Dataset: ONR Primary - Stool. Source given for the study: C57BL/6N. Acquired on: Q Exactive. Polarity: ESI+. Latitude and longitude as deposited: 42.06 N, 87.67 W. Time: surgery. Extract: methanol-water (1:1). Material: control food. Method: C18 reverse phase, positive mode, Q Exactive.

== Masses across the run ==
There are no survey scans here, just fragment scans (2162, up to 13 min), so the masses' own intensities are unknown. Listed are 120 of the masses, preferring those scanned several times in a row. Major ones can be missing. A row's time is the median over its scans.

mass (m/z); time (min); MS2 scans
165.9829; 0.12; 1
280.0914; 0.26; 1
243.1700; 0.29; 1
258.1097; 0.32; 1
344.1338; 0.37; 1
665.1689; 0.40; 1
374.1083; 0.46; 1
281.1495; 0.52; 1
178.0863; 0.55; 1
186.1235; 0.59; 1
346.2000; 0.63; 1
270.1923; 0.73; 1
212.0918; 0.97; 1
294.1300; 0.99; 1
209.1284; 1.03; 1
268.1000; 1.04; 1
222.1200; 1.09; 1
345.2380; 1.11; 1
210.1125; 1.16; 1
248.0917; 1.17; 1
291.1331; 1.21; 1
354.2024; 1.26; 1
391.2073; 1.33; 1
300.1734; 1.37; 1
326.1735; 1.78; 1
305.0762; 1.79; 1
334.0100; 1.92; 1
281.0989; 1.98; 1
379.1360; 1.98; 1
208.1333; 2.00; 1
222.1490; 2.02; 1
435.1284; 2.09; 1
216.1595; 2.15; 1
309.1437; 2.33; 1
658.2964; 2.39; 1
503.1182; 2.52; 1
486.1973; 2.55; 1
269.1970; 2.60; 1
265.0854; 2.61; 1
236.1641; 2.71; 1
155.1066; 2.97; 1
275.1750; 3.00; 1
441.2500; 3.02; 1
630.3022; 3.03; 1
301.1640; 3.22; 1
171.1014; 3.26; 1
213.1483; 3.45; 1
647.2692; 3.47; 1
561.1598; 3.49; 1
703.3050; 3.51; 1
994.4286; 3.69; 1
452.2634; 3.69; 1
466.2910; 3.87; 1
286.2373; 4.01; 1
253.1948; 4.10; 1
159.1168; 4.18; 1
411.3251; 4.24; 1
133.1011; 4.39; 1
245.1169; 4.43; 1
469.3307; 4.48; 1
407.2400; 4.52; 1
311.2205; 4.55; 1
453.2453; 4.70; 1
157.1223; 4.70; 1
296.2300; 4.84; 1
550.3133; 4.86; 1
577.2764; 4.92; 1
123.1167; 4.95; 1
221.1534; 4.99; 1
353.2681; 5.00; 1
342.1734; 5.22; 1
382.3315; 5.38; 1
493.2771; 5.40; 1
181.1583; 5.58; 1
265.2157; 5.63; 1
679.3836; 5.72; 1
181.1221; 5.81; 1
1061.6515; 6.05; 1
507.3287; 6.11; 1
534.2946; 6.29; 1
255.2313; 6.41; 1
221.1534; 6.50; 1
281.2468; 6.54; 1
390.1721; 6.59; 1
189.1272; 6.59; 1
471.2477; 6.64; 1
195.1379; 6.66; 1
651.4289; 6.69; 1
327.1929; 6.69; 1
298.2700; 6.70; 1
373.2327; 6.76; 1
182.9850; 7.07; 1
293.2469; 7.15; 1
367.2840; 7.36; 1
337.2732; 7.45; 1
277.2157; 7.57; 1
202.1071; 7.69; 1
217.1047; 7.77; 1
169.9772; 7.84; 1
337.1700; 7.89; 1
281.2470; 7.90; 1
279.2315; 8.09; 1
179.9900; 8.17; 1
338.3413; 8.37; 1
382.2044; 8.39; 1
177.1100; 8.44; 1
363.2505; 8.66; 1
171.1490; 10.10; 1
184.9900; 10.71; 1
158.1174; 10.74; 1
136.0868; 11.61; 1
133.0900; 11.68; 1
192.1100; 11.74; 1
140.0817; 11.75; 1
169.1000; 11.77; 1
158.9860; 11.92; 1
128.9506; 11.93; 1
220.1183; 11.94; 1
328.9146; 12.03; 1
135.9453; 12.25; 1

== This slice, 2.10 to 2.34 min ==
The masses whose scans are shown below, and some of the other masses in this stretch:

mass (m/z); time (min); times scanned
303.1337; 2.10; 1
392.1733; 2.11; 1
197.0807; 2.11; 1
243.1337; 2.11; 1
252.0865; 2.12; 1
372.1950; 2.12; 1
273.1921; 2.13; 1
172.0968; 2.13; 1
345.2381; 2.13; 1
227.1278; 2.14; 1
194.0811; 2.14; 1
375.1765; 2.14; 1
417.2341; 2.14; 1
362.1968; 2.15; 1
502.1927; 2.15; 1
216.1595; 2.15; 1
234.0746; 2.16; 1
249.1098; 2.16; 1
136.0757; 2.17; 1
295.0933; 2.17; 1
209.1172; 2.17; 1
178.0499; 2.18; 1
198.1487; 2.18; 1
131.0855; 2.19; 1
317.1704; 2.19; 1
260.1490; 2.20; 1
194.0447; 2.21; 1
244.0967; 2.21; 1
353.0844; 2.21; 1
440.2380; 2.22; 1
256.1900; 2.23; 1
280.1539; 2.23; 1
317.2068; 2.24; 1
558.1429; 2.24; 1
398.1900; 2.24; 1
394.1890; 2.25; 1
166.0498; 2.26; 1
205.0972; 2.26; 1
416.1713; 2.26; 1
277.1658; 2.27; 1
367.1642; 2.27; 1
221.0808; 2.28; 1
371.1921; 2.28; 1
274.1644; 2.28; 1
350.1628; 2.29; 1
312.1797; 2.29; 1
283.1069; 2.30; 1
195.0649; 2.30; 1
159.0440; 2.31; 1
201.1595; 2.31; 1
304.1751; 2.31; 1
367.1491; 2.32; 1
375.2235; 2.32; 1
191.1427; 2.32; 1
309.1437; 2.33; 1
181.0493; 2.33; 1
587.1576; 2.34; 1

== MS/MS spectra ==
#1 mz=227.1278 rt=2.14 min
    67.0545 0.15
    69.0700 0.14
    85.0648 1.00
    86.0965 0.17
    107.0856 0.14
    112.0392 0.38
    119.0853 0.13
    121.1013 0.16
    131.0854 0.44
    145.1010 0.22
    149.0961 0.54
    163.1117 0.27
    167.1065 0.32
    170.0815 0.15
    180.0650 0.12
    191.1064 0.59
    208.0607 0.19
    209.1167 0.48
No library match. No confident formula. Precursor loses H2O to 209.1167, 2 H2O to 191.1064, C2H4O2 to 167.1065, CH2O2 + H2O to 163.1117. By mass alone: 170.0815 C8H12NO3+, 163.1117 C11H15O+, 149.0961 C10H13O+, 121.1013 C9H13+, 119.0853 C9H11+, 107.0856 C8H11+, 86.0965 C5H12N+, 85.0648 C5H9O+, 69.0700 C5H9+, 67.0545 C5H7+.

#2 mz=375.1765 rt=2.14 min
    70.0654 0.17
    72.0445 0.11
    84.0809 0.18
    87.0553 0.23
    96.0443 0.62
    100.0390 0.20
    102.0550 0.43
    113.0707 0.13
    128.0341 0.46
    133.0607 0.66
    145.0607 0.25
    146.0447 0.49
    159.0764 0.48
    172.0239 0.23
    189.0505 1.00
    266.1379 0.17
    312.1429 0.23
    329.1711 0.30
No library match. Ranked ion formulas (unconfirmed): C16H27N2O8+, score 0.71. Top candidate: [M+H]+ of C16H26N2O8. Assuming C16H27N2O8+: assigned ions: 329.1711 C15H25N2O6+, 312.1429 C15H22NO6+, 266.1379 C14H20NO4+, 189.0505 C6H9N2O5+, 172.0239 C6H6NO5+, 159.0764 C6H11N2O3+, 146.0447 C5H8NO4+, 145.0607 C5H9N2O3+, 133.0607 C4H9N2O3+, 128.0341 C5H6NO3+, 113.0707 C5H9N2O+, 102.0550 C4H8NO2+, 100.0390 C4H6NO2+, 96.0443 C5H6NO+, 87.0553 C3H7N2O+, 84.0809 C5H10N+, 72.0445 C3H6NO+, 70.0654 C4H8N+. Precursor loses CH2O2 to 329.1711.

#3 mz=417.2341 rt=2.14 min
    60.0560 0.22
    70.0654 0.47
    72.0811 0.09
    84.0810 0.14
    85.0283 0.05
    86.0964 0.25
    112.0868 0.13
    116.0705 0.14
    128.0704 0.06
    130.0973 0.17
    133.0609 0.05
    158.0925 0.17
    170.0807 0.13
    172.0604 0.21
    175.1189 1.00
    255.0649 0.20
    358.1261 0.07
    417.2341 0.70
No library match. Ranked ion formulas (unconfirmed): C18H33N4O7+, score 0.20. By mass alone: 158.0925 C6H12N3O2+, 130.0973 C5H12N3O+, 128.0704 C6H10NO2+, 116.0705 C5H10NO2+, 112.0868 C5H10N3+, 86.0964 C5H12N+, 84.0810 C5H10N+, 72.0811 C4H10N+, 70.0654 C4H8N+.

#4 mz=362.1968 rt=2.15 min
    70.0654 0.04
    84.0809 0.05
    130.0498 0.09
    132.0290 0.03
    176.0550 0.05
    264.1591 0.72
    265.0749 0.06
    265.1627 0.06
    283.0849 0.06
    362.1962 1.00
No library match. Ranked ion formulas (unconfirmed): C20H28NO5+, score 0.74. Top candidate: [M+H]+ of C20H27NO5. Assuming C20H28NO5+: fragments: 264.1591 C15H22NO3+, 176.0550 C6H10NO5+, 132.0290 C4H6NO4+, 130.0498 C5H8NO3+, 84.0809 C5H10N+, 70.0654 C4H8N+.

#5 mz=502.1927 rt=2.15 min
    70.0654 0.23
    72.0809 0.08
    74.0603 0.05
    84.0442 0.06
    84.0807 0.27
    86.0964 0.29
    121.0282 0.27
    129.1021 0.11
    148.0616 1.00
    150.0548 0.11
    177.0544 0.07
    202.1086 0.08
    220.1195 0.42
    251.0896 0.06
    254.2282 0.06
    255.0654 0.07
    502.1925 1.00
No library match. Ranked ion formulas (unconfirmed): C23H28N5O8+, score 0.24. By mass alone: 148.0616 C6H6N5+, 129.1021 C6H13N2O+, 86.0964 C5H12N+, 84.0807 C5H10N+, 84.0442 C4H6NO+, 72.0809 C4H10N+, 70.0654 C4H8N+.

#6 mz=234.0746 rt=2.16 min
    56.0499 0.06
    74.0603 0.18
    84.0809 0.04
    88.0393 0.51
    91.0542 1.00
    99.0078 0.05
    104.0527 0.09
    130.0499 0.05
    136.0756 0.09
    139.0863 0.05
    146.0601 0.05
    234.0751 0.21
Best ion formula, uncertain: C12H12NO4+. This spectrum alone may not be enough to confirm it.
Ranked candidates for C12H13NO5 [M+H-H2O]+: n-carboxyacetyl-d-phenylalanine, O=C(O)CC(=O)NC(Cc1ccccc1)C(=O)O: 0.28; not listed: 0.72
Assigned peaks: 56.0499 C3H6N+; 88.0393 C3H6NO2+; 91.0542 C7H7+; 99.0078 C4H3O3+; 130.0499 C5H8NO3+; 136.0756 C8H10NO+; 146.0601 C9H8NO+; 234.0751 precursor

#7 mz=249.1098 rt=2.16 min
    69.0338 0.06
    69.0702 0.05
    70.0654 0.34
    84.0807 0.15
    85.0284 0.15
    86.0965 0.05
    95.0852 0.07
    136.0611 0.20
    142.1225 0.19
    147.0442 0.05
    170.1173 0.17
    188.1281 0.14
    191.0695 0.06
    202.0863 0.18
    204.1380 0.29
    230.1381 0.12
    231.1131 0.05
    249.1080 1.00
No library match. No confident formula. By mass alone: 170.1173 C9H16NO2+, 142.1225 C8H16NO+, 95.0852 C7H11+, 86.0965 C5H12N+, 85.0284 C4H5O2+, 84.0807 C5H10N+, 70.0654 C4H8N+, 69.0702 C5H9+, 69.0338 C4H5O+.

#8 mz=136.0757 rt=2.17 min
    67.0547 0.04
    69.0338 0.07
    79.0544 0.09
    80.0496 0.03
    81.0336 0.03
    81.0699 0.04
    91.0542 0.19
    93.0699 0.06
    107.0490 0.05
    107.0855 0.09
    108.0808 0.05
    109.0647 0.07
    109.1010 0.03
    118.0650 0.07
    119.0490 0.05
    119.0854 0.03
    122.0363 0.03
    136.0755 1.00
Ion formula C8H10NO+; adduct and structure open. This scan alone may not settle the call.
Assigned peaks: 67.0547 C5H7+; 69.0338 C4H5O+; 79.0544 C6H7+; 80.0496 C5H6N+; 81.0336 C5H5O+; 81.0699 C6H9+; 91.0542 C7H7+; 93.0699 C7H9+; 107.0490 C7H7O+; 108.0808 C7H10N+; 109.0647 C7H9O+; 118.0650 C8H8N+; 119.0490 C8H7O+; 136.0755 precursor

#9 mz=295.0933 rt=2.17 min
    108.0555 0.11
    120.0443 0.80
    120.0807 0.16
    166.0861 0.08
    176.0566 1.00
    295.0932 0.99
Ion formula C14H11N6O2+; adduct and structure open.
Assigned peaks: 108.0555 C5H6N3+; 120.0443 C7H6NO+; 176.0566 C7H6N5O+; 295.0932 precursor

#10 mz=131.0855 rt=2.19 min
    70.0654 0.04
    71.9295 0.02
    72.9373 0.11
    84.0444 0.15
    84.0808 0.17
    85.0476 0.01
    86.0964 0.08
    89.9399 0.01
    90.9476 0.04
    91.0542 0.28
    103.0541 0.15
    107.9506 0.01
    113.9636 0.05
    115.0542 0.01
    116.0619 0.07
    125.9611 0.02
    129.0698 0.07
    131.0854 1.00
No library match. No confident formula. Precursor loses C2H4 to 103.0541. By mass alone: 129.0698 C10H9+, 103.0541 C8H7+, 91.0542 C7H7+.

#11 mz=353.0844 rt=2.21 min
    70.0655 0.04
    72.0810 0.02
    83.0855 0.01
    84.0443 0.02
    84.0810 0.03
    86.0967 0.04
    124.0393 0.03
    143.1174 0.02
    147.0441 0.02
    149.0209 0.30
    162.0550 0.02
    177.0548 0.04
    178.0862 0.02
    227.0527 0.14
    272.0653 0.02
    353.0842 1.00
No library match. No confident formula. By mass alone: 124.0393 C6H6NO2+, 86.0967 C5H12N+, 84.0810 C5H10N+, 84.0443 C4H6NO+, 72.0810 C4H10N+, 70.0655 C4H8N+.

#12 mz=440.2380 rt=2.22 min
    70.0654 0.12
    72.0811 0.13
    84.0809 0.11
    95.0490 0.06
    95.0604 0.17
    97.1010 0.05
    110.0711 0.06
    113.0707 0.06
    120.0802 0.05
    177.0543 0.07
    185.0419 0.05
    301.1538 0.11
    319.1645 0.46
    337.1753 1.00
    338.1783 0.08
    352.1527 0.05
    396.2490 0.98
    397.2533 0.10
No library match. Ranked ion formulas (unconfirmed): C21H34N3O7+, score 0.22. Precursor loses CO2 to 396.2490. By mass alone: 113.0707 C5H9N2O+, 110.0711 C5H8N3+, 97.1010 C7H13+, 95.0604 C5H7N2+, 95.0490 C6H7O+, 84.0809 C5H10N+, 72.0811 C4H10N+, 70.0654 C4H8N+.

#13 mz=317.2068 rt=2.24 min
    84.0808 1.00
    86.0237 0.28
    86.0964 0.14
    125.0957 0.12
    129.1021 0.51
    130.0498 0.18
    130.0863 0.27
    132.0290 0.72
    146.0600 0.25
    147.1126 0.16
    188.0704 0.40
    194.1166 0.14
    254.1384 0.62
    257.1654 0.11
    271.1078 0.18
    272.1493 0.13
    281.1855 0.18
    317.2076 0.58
C15H29N2O5+; most likely C15H28N2O5 as [M+H]+. No structure assigned. This scan alone may not settle the call.
Ranked candidates for C15H28N2O5 [M+H]+: 9-[[(1S)-5-amino-1-carboxypentyl]amino]-9-oxononanoic acid, NCCCCC(NC(=O)CCCCCCCC(=O)O)C(=O)O (in silico): 0.10; not listed: 0.90
Assigned peaks: 84.0808 C5H10N+; 86.0237 C3H4NO2+; 86.0964 C5H12N+; 125.0957 C8H13O+; 129.1021 C6H13N2O+; 130.0498 C5H8NO3+; 130.0863 C6H12NO2+; 132.0290 C4H6NO4+; 146.0600 C9H8NO+; 147.1126 C6H15N2O2+; 254.1384 C13H20NO4+; 272.1493 C13H22NO5+; 281.1855 C15H25N2O3+; 317.2076 precursor

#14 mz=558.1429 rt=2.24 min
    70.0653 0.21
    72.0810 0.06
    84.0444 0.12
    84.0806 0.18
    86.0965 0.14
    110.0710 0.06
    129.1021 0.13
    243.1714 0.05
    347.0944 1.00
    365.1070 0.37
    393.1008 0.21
C21H29NNaO15+; most likely C21H29NO15 as [M+Na]+. No structure assigned. This scan alone may not settle the call.
Ranked candidates for C21H29NO15 [M+Na]+: COc1ccc2c(c1)OC(OC1OC(COC3OC(CO)C(O)C(O)C3O)C(O)C(O)C1O)C(=O)N2O (in silico): 0.06; COc1ccc2c(c1)OC(OC1OC(CO)C(OC3OC(CO)C(O)C(O)C3O)C(O)C1O)C(=O)N2O (in silico): 0.04; not listed: 0.90
Assigned peaks: 70.0653 C4H8N+; 72.0810 C4H10N+; 84.0444 C4H6NO+; 84.0806 C5H10N+; 86.0965 C5H12N+; 243.1714 C15H24NaO+; 347.0944 C12H20NaO10+; 365.1070 C14H21O11+; 393.1008 C13H22NaO12+

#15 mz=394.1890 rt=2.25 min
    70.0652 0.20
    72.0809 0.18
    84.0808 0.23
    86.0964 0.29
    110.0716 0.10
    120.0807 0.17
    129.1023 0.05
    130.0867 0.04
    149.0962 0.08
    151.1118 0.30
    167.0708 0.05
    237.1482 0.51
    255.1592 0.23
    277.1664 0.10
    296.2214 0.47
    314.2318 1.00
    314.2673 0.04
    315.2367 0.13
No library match. Ranked ion formulas (unconfirmed): C17H32NO7S+, score 0.41. Precursor loses SO3 to 314.2318. By mass alone: 151.1118 C10H15O+, 149.0962 C10H13O+, 120.0807 C8H10N+, 86.0964 C5H12N+, 84.0808 C5H10N+, 72.0809 C4H10N+, 70.0652 C4H8N+.

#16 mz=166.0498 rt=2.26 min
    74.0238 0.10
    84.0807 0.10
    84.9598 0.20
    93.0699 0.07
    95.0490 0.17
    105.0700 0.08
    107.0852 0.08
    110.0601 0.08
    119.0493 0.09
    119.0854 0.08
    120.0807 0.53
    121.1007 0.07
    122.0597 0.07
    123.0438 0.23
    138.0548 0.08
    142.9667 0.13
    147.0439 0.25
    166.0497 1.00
Best ion formula, uncertain: C8H8NO3+. May be an in-source fragment.

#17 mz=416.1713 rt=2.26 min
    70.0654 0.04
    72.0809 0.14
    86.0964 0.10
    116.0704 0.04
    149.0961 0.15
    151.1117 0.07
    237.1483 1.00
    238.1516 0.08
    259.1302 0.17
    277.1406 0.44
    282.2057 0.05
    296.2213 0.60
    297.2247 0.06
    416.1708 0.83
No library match. No confident formula. By mass alone: 151.1117 C10H15O+, 149.0961 C10H13O+, 86.0964 C5H12N+, 72.0809 C4H10N+.

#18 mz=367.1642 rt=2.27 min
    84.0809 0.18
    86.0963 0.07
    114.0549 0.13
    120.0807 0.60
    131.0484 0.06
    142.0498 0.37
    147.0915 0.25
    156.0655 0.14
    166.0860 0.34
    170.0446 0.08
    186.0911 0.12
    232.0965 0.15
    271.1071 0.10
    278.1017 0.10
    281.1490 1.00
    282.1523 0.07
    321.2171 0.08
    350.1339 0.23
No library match. Ranked ion formulas (unconfirmed): C21H23N2O4+, score 0.83. Top candidate: [M+H]+ of C21H22N2O4. Assuming C21H23N2O4+: assigned ions: 271.1071 C15H15N2O3+, 232.0965 C13H14NO3+, 186.0911 C12H12NO+, 170.0446 C7H8NO4+, 166.0860 C9H12NO2+, 156.0655 C7H10NO3+, 147.0915 C9H11N2+, 142.0498 C6H8NO3+, 131.0484 C9H7O+, 120.0807 C8H10N+, 114.0549 C5H8NO2+, 86.0963 C5H12N+, 84.0809 C5H10N+.

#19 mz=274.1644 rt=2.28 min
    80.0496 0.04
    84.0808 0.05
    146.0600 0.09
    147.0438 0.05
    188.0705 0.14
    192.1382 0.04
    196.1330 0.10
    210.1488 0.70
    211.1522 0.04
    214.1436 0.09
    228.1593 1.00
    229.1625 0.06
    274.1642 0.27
C13H24NO5+; most likely C13H23NO5 as [M+H]+. No structure assigned. Likely class: Carboxylic acids and derivatives.
Assigned peaks: 80.0496 C5H6N+; 84.0808 C5H10N+; 146.0600 C9H8NO+; 147.0438 C9H7O2+; 192.1382 C12H18NO+; 196.1330 C11H18NO2+; 210.1488 C12H20NO2+; 214.1436 C11H20NO3+; 228.1593 C12H22NO3+; 274.1642 precursor

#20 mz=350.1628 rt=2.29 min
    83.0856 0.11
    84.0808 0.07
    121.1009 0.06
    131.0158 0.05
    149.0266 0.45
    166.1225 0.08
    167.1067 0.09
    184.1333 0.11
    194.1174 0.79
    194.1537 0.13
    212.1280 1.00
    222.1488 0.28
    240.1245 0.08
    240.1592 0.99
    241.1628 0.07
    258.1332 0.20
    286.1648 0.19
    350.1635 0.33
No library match. Ranked ion formulas (unconfirmed): C15H28NO6S+, score 0.84; C17H25N3O3P+, score 0.09. Top candidate: [M+H]+ of C15H27NO6S. Assuming C15H28NO6S+: peaks explained: 286.1648 C14H24NO5+, 258.1332 C12H20NO5+, 240.1592 C13H22NO3+, 222.1488 C13H20NO2+, 212.1280 C11H18NO3+, 194.1537 C12H20NO+, 194.1174 C11H16NO2+, 184.1333 C10H18NO2+, 167.1067 C10H15O2+, 166.1225 C10H16NO+, 149.0266 C5H9O3S+, 131.0158 C5H7O2S+, 121.1009 C9H13+, 84.0808 C5H10N+, 83.0856 C6H11+.

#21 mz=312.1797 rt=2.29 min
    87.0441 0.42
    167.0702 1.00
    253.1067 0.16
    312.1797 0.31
C16H26NO5+; most likely C16H26NO5 as [M]+. No structure assigned.
Assigned peaks: 87.0441 C4H7O2+; 167.0702 C9H11O3+; 253.1067 C13H17O5+; 312.1797 precursor

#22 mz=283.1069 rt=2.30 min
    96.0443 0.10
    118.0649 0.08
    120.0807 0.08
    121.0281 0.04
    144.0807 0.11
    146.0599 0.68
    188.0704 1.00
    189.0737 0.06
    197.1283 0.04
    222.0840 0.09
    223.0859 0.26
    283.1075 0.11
Ion formula C16H15N2O3+; adduct and structure open. This scan alone may not settle the call.
Ranked candidates for C16H15N2O3 [M]+: O=C(O)C(Cc1c[nH]c2ccccc12)[n+]1cccc(O)c1 (in silico): 0.18; not listed: 0.82
Assigned peaks: 96.0443 C5H6NO+; 118.0649 C8H8N+; 120.0807 C8H10N+; 121.0281 C7H5O2+; 144.0807 C10H10N+; 146.0599 C9H8NO+; 188.0704 C11H10NO2+; 223.0859 C14H11N2O+; 283.1075 precursor

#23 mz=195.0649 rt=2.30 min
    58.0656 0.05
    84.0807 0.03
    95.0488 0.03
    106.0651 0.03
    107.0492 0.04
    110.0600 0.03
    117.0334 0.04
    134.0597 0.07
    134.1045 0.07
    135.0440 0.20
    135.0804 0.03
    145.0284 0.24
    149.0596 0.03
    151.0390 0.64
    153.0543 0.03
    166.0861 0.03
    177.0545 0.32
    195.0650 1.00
C10H11O4+; most likely C10H10O4 as [M+H]+. No structure assigned.
Assigned peaks: 95.0488 C6H7O+; 107.0492 C7H7O+; 117.0334 C8H5O+; 135.0440 C8H7O2+; 145.0284 C9H5O2+; 149.0596 C9H9O2+; 151.0390 C8H7O3+; 153.0543 C8H9O3+; 177.0545 C10H9O3+; 195.0650 precursor

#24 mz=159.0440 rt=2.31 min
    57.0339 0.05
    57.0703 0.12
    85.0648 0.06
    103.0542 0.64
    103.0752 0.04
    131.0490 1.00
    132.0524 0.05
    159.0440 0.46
Ion formula C10H7O2+; adduct and structure open.
Assigned peaks: 103.0542 C8H7+; 131.0490 C9H7O+; 159.0440 precursor

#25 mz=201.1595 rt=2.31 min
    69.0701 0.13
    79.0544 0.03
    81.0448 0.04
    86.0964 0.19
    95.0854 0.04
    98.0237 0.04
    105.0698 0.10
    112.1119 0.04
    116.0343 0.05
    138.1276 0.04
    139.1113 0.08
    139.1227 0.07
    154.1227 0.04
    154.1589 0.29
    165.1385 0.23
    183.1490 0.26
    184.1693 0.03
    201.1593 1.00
C10H21N2O2+; most likely C10H20N2O2 as [M+H]+. No structure assigned.
Assigned peaks: 69.0701 C5H9+; 79.0544 C6H7+; 81.0448 C4H5N2+; 86.0964 C5H12N+; 95.0854 C7H11+; 98.0237 C4H4NO2+; 105.0698 C8H9+; 112.1119 C7H14N+; 138.1276 C9H16N+; 139.1113 C9H15O+; 139.1227 C8H15N2+; 154.1227 C9H16NO+; 165.1385 C10H17N2+; 183.1490 C10H19N2O+; 201.1593 precursor

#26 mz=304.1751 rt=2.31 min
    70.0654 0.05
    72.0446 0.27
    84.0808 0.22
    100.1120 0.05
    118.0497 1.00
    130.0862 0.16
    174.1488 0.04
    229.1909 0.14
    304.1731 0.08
Best ion formula, uncertain: C14H26NO6+.
Ranked candidates for C14H25NO6 [M+H]+: CC(C)(C)OC(=O)CN(CC(=O)O)CC(=O)OC(C)(C)C: 0.22; not listed: 0.78
Assigned peaks: 70.0654 C4H8N+; 72.0446 C3H6NO+; 84.0808 C5H10N+; 100.1120 C6H14N+; 118.0497 C4H8NO3+; 130.0862 C6H12NO2+; 174.1488 C9H20NO2+; 304.1731 precursor

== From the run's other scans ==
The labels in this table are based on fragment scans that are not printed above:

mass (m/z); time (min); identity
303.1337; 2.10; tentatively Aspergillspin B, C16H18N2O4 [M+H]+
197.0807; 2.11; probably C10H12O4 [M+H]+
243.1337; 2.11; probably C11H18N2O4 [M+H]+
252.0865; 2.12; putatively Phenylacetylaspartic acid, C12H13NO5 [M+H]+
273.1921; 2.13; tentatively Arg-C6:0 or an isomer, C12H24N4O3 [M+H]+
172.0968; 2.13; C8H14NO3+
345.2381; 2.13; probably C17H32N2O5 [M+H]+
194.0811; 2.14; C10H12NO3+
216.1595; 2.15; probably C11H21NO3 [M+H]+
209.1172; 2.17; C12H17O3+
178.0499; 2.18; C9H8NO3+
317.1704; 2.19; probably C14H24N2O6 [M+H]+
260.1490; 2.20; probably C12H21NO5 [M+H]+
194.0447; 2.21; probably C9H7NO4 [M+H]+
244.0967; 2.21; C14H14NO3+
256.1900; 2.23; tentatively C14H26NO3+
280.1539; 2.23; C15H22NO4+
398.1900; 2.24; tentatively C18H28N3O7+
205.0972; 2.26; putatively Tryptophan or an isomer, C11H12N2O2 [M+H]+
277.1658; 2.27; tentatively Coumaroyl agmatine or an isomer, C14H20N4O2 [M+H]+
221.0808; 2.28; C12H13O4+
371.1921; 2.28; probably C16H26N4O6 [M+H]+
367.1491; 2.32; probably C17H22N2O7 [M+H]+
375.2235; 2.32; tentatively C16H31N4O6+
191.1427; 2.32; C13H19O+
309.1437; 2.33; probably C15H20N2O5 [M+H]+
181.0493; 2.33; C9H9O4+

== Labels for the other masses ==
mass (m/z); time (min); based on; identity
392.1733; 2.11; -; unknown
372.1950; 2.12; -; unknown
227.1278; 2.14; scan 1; unknown
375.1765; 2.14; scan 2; unknown
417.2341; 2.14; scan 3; unknown
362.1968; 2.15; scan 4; unknown
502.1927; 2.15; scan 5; unknown
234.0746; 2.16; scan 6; tentatively C12H12NO4+
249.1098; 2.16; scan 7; unknown
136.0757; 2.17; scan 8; probably C8H10NO+
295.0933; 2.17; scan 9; C14H11N6O2+
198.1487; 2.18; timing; probably [M+H-H2O]+ of the molecule that gives 216.1595 (C11H21NO3)
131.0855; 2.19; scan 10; unknown
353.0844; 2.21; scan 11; unknown
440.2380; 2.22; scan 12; unknown
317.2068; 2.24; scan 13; probably C15H28N2O5 [M+H]+
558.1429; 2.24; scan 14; probably C21H29NO15 [M+Na]+
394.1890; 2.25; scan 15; unknown
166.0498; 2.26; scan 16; tentatively C8H8NO3+
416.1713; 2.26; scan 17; unknown
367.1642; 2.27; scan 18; unknown
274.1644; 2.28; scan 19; probably C13H23NO5 [M+H]+
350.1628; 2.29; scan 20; unknown
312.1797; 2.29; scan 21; probably C16H26NO5 [M]+
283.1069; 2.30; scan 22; probably C16H15N2O3+
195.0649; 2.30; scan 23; probably C10H10O4 [M+H]+
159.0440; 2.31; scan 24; C10H7O2+
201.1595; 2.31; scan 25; probably C10H20N2O2 [M+H]+
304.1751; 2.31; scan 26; tentatively C14H26NO6+
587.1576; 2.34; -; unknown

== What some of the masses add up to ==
- At 2.15 min, 2 masses probably come from one molecule, C11H21NO3: 216.1595 [M+H]+ and 198.1487 [M+H-H2O]+.